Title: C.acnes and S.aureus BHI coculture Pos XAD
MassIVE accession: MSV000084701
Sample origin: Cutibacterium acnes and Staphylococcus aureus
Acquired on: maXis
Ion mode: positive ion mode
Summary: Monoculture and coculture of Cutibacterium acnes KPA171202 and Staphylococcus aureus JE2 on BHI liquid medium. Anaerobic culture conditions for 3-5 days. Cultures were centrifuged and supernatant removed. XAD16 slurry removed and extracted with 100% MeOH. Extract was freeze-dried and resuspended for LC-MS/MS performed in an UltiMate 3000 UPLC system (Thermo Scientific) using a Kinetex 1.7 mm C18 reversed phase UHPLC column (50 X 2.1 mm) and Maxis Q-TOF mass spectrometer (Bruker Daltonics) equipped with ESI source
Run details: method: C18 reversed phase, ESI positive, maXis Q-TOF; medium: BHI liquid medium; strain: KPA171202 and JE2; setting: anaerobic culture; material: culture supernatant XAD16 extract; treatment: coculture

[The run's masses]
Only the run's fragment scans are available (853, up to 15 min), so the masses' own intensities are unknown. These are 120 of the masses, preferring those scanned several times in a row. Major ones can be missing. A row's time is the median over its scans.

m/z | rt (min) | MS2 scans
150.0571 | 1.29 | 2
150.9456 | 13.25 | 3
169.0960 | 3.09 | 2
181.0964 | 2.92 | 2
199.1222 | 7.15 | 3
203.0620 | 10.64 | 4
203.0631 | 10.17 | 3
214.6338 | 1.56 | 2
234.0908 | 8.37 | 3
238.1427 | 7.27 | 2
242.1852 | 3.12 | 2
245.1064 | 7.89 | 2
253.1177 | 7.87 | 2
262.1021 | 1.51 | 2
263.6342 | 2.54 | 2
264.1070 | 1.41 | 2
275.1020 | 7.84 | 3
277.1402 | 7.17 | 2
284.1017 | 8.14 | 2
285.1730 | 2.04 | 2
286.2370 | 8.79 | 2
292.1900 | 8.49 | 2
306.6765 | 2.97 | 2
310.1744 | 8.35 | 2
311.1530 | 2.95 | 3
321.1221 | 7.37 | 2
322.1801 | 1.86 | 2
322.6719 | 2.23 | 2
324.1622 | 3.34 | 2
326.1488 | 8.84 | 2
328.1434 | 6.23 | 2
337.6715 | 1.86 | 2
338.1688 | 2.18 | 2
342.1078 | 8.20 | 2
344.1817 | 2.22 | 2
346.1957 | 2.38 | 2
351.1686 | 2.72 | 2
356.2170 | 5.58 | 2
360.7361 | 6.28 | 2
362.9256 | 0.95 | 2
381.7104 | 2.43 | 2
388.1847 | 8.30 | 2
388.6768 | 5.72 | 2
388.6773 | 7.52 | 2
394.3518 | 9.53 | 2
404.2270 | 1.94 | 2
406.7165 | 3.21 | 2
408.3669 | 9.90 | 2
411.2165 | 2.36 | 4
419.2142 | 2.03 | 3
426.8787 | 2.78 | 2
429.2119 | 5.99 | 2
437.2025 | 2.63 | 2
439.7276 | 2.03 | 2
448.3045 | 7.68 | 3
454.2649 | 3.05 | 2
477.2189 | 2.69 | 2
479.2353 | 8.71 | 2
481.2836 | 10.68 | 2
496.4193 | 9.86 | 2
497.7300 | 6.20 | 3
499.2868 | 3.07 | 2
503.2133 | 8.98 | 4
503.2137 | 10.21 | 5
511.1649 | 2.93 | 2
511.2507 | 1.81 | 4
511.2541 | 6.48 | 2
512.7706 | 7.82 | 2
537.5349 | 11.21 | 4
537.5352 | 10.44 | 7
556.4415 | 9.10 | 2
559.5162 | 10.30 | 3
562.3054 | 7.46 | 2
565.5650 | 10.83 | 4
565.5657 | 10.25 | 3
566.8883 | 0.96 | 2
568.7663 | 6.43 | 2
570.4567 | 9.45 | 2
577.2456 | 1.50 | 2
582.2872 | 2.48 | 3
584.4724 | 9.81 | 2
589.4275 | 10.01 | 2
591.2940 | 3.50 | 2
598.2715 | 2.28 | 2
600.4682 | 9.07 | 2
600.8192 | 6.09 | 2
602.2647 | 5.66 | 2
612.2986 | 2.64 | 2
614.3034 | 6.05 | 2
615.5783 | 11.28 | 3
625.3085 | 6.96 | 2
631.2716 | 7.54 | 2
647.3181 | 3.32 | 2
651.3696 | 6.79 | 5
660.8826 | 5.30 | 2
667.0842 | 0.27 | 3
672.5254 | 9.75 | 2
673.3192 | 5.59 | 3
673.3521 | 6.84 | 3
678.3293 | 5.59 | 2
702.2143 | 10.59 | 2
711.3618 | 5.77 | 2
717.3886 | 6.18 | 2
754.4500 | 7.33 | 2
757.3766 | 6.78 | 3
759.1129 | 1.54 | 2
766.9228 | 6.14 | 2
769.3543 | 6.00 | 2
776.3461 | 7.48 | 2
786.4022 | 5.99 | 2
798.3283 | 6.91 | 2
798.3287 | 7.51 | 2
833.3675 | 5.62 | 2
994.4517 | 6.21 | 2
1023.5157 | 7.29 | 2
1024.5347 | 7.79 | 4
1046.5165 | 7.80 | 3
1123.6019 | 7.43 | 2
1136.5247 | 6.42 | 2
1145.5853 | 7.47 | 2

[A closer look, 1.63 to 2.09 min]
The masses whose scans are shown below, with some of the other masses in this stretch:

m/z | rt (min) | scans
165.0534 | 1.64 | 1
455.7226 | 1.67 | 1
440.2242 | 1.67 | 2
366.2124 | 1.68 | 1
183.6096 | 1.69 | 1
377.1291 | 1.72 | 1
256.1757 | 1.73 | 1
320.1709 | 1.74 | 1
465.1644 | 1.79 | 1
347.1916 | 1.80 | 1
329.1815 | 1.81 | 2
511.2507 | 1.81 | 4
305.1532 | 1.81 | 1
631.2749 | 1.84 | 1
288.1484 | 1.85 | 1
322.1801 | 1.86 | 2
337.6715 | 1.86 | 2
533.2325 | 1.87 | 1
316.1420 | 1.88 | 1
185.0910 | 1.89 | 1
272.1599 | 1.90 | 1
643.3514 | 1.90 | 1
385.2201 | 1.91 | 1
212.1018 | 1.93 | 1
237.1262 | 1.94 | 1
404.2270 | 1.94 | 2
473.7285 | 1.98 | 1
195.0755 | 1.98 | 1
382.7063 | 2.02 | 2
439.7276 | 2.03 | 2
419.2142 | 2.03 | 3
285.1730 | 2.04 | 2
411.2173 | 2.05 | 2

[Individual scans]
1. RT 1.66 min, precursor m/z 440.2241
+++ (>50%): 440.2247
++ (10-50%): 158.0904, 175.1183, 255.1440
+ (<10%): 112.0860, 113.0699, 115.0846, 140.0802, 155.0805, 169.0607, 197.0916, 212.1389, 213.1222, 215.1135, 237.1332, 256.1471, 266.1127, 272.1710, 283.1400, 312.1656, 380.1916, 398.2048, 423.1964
Precursor loses NH3 to 423.1964. Small ions: 158.0904 C6H12N3O2+, 140.0802 C6H10N3O+. Ranked ion formulas (unconfirmed): C18H30N7O6+ 0.12. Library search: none.

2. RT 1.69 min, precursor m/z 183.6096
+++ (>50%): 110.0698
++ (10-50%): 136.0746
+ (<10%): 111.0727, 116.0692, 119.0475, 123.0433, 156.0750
No confident formula. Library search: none.

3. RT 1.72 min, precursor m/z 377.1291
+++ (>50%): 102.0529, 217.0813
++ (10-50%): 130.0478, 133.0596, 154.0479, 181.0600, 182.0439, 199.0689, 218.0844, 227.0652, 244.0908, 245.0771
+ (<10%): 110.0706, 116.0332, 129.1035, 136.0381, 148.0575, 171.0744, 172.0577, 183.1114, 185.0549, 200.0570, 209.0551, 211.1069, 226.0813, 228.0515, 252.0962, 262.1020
[M+H]+ of C13H20N4O9; a weak lead is Asp-Glu-Asn, NC(=O)CC(NC(=O)C(CCC(=O)O)NC(=O)C(N)CC(=O)O)C(=O)O or something close to it. Estimated probability 0.64.
Fragment ions:
262.1020: C9H16N3O6+
252.0962: C11H14N3O4+
245.0771: C12H11N3O3+•
244.0908: C9H14N3O5+
227.0652: C9H11N2O5+
226.0813: C9H12N3O4+
217.0813: C8H13N2O5+
211.1069: C10H15N2O3+
209.0551: C9H9N2O4+
199.0689: C8H11N2O4+
185.0549: C7H9N2O4+
183.1114: C9H15N2O2+
182.0439: C8H8NO4+
181.0600: C8H9N2O3+
171.0744: C7H11N2O3+
154.0479: C7H8NO3+
136.0381: C7H6NO2+
133.0596: C4H9N2O3+
116.0332: C4H6NO3+
110.0706: C5H8N3+

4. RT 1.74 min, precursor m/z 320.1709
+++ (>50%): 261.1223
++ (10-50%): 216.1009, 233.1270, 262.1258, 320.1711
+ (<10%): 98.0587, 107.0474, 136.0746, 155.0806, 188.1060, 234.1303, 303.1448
[M+H]+ of C15H21N5O3; a weak lead is N=C(N)NCCCC1NC(=O)C(Cc2ccc(O)cc2)NC1=O or something close to it. Estimated probability 0.67.
Fragment ions:
320.1711: precursor
261.1223: C14H17N2O3+
233.1270: C13H17N2O2+
216.1009: C13H14NO2+
188.1060: C12H14NO+
155.0806: C7H11N2O2+
136.0746: C8H10NO+
107.0474: C7H7O+
98.0587: C5H8NO+

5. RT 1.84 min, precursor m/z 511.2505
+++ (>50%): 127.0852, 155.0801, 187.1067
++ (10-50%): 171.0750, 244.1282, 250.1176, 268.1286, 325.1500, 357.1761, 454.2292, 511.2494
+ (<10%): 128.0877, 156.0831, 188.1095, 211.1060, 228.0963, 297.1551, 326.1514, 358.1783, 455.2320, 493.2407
[M+H]+ of C22H34N6O8; a weak lead is CC(NC(=O)C1CCCN1C(=O)CNC(=O)C1CC(O)CN1C(=O)C1CCCN1C(=O)CN)C(=O)O or something close to it. Estimated probability 0.57. Class: Polypeptides.
Fragment ions:
511.2494: precursor
325.1500: C16H23NO6+•
250.1176: C12H16N3O3+
244.1282: C10H18N3O4+
228.0963: C9H14N3O4+
211.1060: C10H15N2O3+
187.1067: C8H15N2O3+
171.0750: C7H11N2O3+
155.0801: C7H11N2O2+
127.0852: C6H11N2O+

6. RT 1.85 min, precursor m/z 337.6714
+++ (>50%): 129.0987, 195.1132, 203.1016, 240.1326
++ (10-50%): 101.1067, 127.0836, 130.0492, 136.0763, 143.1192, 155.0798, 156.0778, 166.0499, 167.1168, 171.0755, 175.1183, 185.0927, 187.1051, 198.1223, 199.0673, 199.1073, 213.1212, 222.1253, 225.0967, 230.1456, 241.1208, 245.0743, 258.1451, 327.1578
Small ions: 130.0492 C5H8NO3+, 101.1067 C5H13N2+. No confident formula. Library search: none.

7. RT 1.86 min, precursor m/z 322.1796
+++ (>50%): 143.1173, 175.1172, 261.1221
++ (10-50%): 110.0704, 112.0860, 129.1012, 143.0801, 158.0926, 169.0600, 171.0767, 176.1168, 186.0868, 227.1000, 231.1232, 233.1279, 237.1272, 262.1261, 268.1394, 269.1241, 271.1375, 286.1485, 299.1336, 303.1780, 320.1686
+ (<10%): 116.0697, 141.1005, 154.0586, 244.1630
Small ions: 143.1173 C7H15N2O+, 143.0801 C6H11N2O2+, 116.0697 C5H10NO2+, 110.0704 C5H8N3+. Possible markers: 110.0704 (histidine immonium). No confident formula. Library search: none.

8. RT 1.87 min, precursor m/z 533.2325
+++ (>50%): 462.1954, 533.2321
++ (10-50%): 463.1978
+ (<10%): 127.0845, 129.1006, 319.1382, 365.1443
Elutes with scan 5, and together they fit one molecule, C22H34N6O8, as [M+H]+ there and [M+Na]+ here. [M+Na]+ of C22H34N6O8; probably CC(NC(=O)C1CCCN1C(=O)CNC(=O)C1CC(O)CN1C(=O)C1CCCN1C(=O)CN)C(=O)O or a near isomer. Estimated probability 0.72.
Fragment ions:
533.2321: precursor
462.1954: C21H28N5O7+
129.1006: C6H13N2O+

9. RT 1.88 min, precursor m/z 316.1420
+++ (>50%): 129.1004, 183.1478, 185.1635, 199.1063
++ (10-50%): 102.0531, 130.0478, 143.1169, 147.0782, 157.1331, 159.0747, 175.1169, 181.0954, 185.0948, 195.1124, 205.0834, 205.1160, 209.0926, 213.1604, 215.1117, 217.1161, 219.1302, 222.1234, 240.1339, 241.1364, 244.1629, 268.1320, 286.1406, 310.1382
Small ions: 159.0747 C6H11N2O3+, 157.1331 C8H17N2O+, 143.1169 C7H15N2O+. No confident formula. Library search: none.

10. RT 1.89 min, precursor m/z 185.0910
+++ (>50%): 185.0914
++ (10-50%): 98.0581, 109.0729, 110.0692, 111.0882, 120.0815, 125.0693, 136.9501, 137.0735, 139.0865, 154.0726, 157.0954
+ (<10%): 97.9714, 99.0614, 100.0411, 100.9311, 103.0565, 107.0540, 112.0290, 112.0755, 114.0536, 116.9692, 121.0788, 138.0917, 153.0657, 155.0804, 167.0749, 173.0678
Ion formula probably C8H13N2O3+.

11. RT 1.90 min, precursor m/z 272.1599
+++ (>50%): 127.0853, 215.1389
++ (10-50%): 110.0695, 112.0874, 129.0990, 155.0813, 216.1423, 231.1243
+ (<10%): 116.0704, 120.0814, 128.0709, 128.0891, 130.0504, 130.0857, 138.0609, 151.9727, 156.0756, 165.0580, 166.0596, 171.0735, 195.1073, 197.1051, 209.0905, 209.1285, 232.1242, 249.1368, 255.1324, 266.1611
Ion formula C12H22N3O4+; adduct and structure open. A better scan would help confirm this.

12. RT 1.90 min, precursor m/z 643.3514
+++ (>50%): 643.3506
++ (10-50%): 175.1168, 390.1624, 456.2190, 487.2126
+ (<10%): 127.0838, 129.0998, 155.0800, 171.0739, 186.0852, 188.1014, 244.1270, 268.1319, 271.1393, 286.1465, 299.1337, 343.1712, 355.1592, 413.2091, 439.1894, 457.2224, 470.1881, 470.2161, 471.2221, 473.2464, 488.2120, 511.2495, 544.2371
Ion formula probably C26H47N10O9+. Estimated probability 0.77.
Fragment ions:
643.3506: precursor
488.2120: C23H30N5O7+
470.2161: C13H30N10O9+•
439.1894: C18H27N6O7+
390.1624: C19H24N3O6+
355.1592: C15H23N4O6+
286.1465: C10H24NO8+
268.1319: C17H18NO2+
244.1270: C10H18N3O4+
188.1014: C7H14N3O3+
186.0852: C7H12N3O3+
175.1168: C6H15N4O2+
171.0739: C5H9N5O2+•
155.0800: C7H11N2O2+

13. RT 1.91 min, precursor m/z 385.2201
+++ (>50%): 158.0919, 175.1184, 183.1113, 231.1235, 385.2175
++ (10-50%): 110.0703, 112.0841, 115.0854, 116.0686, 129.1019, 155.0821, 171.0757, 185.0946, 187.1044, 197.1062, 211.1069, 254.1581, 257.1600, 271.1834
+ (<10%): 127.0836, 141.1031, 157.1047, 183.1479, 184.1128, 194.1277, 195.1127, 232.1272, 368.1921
Small ions: 129.1019 C6H13N2O+, 115.0854 C5H11N2O+, 110.0703 C5H8N3+. Possible markers: 110.0703 (histidine immonium). Ranked ion formulas (unconfirmed): C21H29N4O3+ 0.14. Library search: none.

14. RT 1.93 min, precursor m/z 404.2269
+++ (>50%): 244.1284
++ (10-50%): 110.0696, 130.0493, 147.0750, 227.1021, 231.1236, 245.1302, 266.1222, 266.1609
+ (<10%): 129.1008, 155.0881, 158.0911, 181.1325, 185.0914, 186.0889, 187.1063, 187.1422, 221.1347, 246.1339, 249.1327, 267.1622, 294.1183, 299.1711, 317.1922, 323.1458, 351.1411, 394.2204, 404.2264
Small ions: 147.0750 C5H11N2O3+, 130.0493 C5H8NO3+, 110.0696 C5H8N3+. Possible markers: 110.0696 (histidine immonium). No confident formula. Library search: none.

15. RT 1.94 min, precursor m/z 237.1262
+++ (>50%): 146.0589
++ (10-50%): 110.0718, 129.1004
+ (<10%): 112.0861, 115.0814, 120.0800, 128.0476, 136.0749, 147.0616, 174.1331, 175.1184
No confident formula. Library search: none.

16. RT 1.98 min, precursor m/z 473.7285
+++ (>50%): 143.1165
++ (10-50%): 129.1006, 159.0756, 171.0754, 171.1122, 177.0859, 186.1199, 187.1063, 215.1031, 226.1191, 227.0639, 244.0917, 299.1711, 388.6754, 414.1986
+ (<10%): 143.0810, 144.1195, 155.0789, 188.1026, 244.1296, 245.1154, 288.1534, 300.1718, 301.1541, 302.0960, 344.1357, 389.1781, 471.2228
No confident formula. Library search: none.

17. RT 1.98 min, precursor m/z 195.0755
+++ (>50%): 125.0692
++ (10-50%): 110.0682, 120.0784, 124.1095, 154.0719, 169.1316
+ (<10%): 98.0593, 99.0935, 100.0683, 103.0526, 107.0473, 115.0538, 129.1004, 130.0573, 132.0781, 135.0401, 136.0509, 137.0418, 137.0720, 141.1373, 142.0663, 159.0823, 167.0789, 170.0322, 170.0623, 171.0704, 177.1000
C9H11N2O3+; most likely C9H10N2O3 as [M+H]+. No structure assigned. A better scan would help confirm this. Estimated probability 0.79.
Fragment ions:
154.0719: C7H10N2O2+•
125.0692: C6H9N2O+
107.0473: C7H7O+
103.0526: C8H7+
98.0593: C5H8NO+

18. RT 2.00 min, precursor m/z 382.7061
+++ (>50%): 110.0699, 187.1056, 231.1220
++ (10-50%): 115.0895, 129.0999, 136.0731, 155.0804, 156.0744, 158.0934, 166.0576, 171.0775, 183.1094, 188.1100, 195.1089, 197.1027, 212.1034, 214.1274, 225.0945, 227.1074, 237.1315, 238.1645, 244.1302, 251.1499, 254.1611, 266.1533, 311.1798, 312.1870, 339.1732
Small ions: 155.0804 C7H11N2O2+, 110.0699 C5H8N3+. Possible markers: 110.0699 (histidine immonium). No confident formula. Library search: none.

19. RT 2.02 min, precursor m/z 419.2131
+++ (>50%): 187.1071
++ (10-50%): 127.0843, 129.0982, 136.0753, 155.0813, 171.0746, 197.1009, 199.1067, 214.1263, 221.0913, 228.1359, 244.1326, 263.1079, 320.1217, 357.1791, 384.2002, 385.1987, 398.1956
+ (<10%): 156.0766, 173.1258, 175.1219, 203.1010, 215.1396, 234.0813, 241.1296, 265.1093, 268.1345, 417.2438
Small ions: 171.0746 C7H11N2O3+, 136.0753 C8H10NO+. No confident formula. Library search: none.

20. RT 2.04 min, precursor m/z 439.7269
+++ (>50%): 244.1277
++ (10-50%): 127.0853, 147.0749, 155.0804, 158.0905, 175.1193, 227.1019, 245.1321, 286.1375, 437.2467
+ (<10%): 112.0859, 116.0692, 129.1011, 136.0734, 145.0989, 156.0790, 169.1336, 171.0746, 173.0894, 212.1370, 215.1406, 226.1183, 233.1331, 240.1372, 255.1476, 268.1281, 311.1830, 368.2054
Small ions: 171.0746 C7H11N2O3+, 158.0905 C6H12N3O2+, 156.0790 C11H10N+, 155.0804 C7H11N2O2+, 147.0749 C5H11N2O3+, 116.0692 C5H10NO2+, 112.0859 C5H10N3+. No confident formula. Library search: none.

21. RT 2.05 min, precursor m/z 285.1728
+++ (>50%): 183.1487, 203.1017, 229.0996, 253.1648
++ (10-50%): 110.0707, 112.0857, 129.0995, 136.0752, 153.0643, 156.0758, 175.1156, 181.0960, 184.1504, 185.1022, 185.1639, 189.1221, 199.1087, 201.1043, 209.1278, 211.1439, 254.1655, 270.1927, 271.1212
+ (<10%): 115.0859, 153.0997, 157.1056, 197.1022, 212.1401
Small ions: 136.0752 C8H10NO+, 115.0859 C5H11N2O+, 112.0857 C5H10N3+. Possible markers: 136.0752 (tyrosine immonium). No confident formula. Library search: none.

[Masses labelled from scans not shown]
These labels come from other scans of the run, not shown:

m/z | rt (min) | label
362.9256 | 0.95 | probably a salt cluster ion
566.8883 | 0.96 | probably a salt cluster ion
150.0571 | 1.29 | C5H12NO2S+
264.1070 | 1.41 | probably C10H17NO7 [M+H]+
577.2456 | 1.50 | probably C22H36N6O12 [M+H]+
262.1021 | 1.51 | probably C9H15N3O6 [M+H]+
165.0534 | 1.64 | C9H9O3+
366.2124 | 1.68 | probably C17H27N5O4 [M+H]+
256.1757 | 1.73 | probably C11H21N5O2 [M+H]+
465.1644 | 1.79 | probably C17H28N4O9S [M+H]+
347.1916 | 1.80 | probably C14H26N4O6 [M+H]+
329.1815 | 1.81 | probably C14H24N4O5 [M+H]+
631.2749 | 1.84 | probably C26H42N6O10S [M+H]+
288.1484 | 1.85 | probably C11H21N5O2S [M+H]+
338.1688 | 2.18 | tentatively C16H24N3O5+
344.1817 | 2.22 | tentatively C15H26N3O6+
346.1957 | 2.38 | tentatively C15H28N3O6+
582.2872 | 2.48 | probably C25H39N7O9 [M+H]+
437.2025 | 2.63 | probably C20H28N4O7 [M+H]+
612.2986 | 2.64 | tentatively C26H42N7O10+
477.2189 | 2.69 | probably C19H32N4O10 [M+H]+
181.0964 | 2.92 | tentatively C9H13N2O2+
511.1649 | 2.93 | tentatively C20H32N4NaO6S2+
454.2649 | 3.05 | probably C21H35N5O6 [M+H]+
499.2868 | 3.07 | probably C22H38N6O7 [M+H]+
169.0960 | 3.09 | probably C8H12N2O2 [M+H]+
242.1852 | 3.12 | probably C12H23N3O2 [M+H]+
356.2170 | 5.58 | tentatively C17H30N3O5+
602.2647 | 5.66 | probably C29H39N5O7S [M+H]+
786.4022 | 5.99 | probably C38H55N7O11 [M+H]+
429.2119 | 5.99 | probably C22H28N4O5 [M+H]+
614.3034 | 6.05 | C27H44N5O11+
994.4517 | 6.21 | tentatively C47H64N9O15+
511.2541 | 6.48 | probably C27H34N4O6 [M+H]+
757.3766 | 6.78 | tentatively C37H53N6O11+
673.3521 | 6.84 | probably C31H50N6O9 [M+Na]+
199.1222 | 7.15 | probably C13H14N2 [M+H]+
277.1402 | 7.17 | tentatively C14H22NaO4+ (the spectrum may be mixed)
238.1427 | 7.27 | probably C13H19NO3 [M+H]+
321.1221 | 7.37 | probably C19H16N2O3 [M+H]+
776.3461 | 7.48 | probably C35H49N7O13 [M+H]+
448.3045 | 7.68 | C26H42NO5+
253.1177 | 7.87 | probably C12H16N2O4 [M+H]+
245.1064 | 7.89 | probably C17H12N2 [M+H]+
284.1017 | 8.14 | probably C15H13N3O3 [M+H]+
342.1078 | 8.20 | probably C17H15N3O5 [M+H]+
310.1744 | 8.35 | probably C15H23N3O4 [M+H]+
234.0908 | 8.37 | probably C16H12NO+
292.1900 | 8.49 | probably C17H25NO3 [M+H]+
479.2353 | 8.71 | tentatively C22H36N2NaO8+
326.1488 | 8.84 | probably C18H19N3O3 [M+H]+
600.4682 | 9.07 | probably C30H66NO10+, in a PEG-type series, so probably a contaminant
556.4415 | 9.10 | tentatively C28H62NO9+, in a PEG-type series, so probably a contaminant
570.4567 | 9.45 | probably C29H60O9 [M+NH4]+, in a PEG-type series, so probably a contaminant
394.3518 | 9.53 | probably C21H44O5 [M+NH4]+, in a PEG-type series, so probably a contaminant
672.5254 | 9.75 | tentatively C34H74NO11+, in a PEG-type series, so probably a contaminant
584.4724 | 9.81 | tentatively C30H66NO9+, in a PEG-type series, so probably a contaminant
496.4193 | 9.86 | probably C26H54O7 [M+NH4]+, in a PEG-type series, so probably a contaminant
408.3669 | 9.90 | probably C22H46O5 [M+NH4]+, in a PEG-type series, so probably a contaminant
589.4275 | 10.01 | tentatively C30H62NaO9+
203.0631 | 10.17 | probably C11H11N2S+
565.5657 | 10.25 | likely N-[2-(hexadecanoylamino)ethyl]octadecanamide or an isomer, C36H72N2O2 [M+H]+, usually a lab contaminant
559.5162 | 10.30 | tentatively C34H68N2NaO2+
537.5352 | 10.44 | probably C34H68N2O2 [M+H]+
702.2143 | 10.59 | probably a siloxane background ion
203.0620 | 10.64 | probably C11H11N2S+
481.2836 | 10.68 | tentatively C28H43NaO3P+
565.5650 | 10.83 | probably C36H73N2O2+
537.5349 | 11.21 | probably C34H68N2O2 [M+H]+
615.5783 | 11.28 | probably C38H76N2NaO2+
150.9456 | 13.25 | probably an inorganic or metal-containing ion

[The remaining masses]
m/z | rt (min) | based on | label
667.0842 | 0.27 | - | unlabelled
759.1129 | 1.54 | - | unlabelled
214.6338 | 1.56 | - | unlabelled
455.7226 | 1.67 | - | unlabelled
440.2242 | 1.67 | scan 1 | unlabelled
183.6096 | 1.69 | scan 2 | unlabelled
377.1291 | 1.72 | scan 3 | tentatively Asp-Glu-Asn or an isomer, C13H20N4O9 [M+H]+
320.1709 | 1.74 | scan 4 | tentatively N=C(N)NCCCC1NC(=O)C(Cc2ccc(O)cc2)NC1=O or an isomer, C15H21N5O3 [M+H]+
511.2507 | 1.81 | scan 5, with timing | probably [M+H]+ of the molecule that gives 533.2325 (C22H34N6O8)
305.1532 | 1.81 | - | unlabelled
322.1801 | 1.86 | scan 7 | unlabelled
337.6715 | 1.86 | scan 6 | unlabelled
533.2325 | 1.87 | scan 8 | likely CC(NC(=O)C1CCCN1C(=O)CNC(=O)C1CC(O)CN1C(=O)C1CCCN1C(=O)CN)C(=O)O or an isomer, C22H34N6O8 [M+Na]+
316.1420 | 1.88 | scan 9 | unlabelled
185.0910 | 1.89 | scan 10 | tentatively C8H13N2O3+
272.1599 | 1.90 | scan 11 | probably C12H22N3O4+
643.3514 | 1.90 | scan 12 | tentatively C26H47N10O9+
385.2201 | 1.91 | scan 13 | unlabelled
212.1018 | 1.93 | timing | probably [M+NH4]+ of the molecule that gives 195.0755 (C9H10N2O3)
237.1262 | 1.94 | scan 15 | unlabelled
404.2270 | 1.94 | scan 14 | unlabelled
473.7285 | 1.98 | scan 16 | unlabelled
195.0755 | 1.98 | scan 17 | probably C9H10N2O3 [M+H]+
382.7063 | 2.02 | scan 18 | unlabelled
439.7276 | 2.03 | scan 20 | unlabelled
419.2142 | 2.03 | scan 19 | unlabelled
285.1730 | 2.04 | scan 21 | unlabelled
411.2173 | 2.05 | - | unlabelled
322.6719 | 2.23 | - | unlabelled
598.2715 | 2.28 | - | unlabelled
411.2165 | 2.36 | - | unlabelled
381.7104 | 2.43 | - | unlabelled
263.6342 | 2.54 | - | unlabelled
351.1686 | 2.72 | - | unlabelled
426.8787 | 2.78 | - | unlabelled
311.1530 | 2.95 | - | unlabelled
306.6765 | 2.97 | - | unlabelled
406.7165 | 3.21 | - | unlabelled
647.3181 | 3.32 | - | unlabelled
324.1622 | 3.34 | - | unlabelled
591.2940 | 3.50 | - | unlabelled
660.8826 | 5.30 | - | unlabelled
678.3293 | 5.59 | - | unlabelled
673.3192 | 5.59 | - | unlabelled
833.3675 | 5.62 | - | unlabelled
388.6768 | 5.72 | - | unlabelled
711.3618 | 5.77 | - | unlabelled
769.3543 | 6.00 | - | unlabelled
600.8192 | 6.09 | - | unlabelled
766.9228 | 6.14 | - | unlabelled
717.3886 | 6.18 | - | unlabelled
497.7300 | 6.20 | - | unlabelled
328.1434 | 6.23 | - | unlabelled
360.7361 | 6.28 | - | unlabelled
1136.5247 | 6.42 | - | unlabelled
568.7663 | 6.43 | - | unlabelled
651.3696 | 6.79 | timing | probably [M+H]+ of the molecule that gives 673.3521 (C31H50N6O9)
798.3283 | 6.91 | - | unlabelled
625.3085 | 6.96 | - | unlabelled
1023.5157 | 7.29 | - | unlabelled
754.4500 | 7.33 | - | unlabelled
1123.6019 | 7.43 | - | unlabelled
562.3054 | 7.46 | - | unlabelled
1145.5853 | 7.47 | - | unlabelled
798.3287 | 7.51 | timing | probably [M+Na]+ of the molecule that gives 776.3461 (C35H49N7O13)
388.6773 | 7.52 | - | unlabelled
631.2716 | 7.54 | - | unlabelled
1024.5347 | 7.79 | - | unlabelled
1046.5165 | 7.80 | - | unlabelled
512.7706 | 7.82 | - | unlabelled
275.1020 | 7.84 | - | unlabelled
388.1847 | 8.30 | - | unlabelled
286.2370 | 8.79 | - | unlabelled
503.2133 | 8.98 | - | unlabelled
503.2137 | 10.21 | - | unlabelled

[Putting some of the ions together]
- At 1.87 min, 2 masses probably come from one molecule, likely CC(NC(=O)C1CCCN1C(=O)CNC(=O)C1CC(O)CN1C(=O)C1CCCN1C(=O)CN)C(=O)O or an isomer (C22H34N6O8): 533.2325 [M+Na]+ and 511.2507 [M+H]+.
- At 1.98 min, 2 masses probably come from one molecule, C9H10N2O3: 195.0755 [M+H]+ and 212.1018 [M+NH4]+.
- At 6.84 min, 2 masses probably come from one molecule, C31H50N6O9: 673.3521 [M+Na]+ and 651.3696 [M+H]+.
- At 7.48 min, 2 masses probably come from one molecule, C35H49N7O13: 776.3461 [M+H]+ and 798.3287 [M+Na]+.